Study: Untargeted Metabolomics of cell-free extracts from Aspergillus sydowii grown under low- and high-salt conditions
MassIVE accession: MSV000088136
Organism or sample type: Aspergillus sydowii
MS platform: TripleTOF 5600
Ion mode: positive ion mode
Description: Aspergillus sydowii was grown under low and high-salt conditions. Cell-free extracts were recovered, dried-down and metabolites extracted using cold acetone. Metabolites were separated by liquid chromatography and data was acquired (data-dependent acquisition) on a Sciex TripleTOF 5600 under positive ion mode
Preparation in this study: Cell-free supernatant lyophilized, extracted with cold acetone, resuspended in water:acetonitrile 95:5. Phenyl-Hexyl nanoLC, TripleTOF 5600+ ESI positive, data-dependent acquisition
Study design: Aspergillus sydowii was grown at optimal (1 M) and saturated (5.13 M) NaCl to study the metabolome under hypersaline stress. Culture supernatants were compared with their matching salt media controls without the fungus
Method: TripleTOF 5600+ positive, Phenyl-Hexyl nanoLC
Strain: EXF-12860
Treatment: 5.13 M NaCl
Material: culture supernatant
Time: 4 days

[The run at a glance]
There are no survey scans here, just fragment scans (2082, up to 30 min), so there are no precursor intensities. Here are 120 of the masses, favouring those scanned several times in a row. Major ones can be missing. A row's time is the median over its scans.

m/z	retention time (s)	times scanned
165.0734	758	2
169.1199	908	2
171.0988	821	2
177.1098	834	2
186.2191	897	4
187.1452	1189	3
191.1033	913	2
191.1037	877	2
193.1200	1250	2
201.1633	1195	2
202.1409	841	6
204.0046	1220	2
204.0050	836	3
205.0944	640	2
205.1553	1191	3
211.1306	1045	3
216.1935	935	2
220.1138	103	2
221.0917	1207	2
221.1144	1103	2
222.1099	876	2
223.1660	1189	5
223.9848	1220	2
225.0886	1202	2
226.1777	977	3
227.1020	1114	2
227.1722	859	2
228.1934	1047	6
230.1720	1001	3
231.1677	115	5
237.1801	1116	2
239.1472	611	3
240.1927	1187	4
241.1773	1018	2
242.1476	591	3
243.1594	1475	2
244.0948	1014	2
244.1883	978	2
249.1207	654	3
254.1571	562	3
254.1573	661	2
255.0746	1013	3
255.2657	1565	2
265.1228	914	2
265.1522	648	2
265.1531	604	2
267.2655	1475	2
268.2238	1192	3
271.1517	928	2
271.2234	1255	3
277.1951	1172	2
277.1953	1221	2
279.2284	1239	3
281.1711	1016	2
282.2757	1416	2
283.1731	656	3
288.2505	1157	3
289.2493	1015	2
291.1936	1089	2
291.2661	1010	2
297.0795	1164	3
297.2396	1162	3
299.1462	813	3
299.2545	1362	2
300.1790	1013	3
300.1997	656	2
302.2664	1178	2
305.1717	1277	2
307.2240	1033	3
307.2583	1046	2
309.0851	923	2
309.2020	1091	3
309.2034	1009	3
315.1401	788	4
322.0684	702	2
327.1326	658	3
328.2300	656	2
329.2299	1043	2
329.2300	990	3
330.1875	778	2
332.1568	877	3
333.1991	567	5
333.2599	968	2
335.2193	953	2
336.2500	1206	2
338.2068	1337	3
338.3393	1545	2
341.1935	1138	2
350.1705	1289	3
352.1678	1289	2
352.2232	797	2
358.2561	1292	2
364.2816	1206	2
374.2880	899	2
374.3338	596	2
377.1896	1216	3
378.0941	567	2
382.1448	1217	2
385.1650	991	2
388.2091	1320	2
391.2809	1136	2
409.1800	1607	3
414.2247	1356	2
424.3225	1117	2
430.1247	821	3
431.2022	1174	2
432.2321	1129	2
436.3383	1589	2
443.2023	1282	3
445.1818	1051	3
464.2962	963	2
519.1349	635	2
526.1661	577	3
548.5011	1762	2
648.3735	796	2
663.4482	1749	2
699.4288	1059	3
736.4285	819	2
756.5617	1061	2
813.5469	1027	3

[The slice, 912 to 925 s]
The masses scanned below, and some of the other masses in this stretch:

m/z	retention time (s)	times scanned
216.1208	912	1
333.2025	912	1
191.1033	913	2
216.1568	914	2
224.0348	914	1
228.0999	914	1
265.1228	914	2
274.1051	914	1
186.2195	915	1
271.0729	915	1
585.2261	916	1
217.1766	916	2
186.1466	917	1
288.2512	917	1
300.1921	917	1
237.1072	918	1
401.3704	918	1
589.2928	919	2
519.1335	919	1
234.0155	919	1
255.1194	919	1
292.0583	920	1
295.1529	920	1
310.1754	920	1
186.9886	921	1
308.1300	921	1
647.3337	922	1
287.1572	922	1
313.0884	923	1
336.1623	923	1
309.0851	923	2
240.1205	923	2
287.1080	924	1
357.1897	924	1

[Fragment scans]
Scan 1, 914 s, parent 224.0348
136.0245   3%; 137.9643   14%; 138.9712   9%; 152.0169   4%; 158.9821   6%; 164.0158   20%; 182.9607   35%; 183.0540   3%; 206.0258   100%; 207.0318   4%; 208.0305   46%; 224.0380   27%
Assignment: Ion C10H10NO3S+, likely [M+H]+ of C10H9NO3S; structure open. (p = 0.99).
Candidates for C10H9NO3S [M+H]+, with the chance of each:
  O=C(O)CCn1c(=O)sc2ccccc21: 0.45
  2-(3-oxo-4H-1,4-benzothiazin-2-yl)acetic acid, O=C(O)CC1Sc2ccccc2NC1=O: 0.17
  3-(2-Thioxo-benzooxazol-3-yl)-propionic acid, O=C(O)CCn1c(=S)oc2ccccc21: 0.05
  3-(3-oxo-2,1-benzothiazol-1-yl)propanoic acid, O=C(O)CCn1sc(=O)c2ccccc21: 0.03
  not listed: 0.30

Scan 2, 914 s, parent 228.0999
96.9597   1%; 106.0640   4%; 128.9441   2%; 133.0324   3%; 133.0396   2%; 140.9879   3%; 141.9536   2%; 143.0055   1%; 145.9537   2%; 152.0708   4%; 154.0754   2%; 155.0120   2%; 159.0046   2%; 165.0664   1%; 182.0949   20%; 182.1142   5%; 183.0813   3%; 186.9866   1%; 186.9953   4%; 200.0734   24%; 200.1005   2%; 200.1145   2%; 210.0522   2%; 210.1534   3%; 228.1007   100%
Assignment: Ion C14H14NO2+, likely [M+H]+ of C14H13NO2; structure open.

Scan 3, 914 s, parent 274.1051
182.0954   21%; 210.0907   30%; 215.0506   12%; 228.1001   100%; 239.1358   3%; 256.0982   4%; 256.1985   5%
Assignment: Ion C15H16NO4+, likely [M+H]+ of C15H15NO4; structure open. (p = 0.91)

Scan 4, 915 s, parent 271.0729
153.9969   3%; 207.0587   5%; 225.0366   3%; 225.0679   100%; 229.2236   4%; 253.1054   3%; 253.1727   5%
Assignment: Ranked ion formulas (unconfirmed): C11H15N2O4S+ 0.72. The first would be C11H14N2O4S as [M+H]+. Mass differences fit CH2O2 to 225.0679.

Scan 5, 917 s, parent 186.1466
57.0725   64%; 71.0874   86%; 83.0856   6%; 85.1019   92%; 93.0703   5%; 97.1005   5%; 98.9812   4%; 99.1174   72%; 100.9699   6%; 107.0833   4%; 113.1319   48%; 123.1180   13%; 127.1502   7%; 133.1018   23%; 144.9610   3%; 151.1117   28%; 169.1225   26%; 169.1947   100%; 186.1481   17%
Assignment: The ion is C10H20NO2+. (p = 0.97)

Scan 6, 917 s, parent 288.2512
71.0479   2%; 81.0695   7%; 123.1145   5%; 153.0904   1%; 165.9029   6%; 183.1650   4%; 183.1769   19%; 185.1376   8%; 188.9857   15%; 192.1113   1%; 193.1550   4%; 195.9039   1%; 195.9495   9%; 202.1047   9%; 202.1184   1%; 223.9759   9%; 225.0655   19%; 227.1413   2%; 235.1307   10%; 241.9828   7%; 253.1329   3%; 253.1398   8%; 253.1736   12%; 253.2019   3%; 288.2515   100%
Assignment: Best ion formula, uncertain: C16H34NO3+.

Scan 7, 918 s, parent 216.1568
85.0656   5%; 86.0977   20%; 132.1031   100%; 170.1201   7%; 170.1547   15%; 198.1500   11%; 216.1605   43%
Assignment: Best ion formula, uncertain: C11H22NO3+. This scan alone may not settle the call.

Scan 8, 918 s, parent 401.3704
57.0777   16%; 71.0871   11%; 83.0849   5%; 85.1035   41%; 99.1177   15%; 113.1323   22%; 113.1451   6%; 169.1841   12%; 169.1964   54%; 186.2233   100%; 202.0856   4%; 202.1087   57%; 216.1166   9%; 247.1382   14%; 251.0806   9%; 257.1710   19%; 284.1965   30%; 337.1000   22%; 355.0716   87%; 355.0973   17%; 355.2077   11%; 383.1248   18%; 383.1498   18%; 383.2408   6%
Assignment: Small ions: 113.1323 C8H17+, 99.1177 C7H15+, 83.0849 C6H11+.

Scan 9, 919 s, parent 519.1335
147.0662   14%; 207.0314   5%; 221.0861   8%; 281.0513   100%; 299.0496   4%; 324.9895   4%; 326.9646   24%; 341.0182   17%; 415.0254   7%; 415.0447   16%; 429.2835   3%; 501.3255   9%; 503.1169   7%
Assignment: Likely siloxane background ion. (p = 0.95)

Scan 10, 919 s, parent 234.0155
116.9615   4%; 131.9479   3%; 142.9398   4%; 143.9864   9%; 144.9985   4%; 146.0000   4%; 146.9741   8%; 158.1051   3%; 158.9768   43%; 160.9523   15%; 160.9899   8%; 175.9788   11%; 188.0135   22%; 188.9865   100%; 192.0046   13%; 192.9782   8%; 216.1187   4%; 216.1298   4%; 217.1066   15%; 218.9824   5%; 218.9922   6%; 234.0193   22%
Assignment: Likely inorganic or metal-containing ion. (p = 0.80)

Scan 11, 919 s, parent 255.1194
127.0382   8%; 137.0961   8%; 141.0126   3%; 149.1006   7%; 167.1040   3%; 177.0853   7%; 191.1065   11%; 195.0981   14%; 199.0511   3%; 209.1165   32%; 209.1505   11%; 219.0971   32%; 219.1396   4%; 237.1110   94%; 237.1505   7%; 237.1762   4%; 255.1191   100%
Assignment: Mass differences fit H2O to 237.1110, CH2O2 to 209.1165.

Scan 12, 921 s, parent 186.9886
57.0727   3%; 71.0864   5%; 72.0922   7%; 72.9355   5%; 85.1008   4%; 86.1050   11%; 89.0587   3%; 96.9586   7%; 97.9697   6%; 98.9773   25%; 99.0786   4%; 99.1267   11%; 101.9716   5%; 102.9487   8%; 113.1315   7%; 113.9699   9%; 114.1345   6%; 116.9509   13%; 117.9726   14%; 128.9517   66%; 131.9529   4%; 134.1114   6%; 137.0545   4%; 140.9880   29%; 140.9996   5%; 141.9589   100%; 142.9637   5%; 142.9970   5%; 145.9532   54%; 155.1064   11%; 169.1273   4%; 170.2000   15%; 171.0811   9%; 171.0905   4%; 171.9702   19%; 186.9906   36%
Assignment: Likely inorganic or metal-containing ion. (p = 0.80)

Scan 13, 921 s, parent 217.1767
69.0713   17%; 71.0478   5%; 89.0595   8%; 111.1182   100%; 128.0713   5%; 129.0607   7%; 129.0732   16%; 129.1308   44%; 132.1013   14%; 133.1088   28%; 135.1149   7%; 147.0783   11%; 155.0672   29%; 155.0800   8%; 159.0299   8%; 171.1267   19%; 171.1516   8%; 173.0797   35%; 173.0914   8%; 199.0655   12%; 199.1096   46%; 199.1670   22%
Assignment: Best ion formula, uncertain: C12H25O3+. This scan alone may not settle the call.

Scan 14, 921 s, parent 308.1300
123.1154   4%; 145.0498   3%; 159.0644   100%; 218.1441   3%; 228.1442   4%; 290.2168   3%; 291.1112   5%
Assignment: Ranked ion formulas (unconfirmed): C12H22NO8+ 0.17.

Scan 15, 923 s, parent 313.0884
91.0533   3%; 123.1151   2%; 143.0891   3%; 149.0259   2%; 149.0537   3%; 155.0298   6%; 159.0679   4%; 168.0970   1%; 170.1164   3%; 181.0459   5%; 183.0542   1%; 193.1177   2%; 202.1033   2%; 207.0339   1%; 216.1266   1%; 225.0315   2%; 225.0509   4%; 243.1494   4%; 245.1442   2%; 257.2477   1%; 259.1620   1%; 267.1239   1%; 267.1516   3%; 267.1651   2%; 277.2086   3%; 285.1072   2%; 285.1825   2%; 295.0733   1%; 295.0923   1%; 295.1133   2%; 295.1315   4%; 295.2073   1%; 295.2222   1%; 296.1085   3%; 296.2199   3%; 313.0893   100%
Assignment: Small ions: 91.0533 C7H7+.

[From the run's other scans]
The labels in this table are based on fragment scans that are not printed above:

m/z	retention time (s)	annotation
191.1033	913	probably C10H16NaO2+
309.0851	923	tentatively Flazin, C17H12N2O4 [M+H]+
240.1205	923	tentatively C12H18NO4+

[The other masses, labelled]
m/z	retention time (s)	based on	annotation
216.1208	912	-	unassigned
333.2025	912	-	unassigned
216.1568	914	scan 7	tentatively C11H22NO3+
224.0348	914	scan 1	probably C10H9NO3S [M+H]+
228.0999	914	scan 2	probably C14H13NO2 [M+H]+
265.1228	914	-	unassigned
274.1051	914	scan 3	probably C15H15NO4 [M+H]+
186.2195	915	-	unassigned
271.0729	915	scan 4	unassigned
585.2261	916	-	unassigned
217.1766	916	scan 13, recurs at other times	tentatively C12H25O3+ (perhaps background, or a peak's tail)
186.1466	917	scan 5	C10H20NO2+
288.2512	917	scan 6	tentatively C16H34NO3+
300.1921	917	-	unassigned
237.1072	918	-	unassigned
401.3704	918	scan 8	unassigned
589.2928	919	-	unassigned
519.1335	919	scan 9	probably a siloxane background ion
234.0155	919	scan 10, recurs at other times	probably an inorganic or metal-containing ion (perhaps background, or a peak's tail)
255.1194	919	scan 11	unassigned
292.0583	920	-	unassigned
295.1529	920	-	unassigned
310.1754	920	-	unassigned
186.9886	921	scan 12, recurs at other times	probably an inorganic or metal-containing ion (perhaps background, or a peak's tail)
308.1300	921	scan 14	unassigned
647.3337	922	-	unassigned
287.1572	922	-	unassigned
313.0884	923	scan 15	unassigned
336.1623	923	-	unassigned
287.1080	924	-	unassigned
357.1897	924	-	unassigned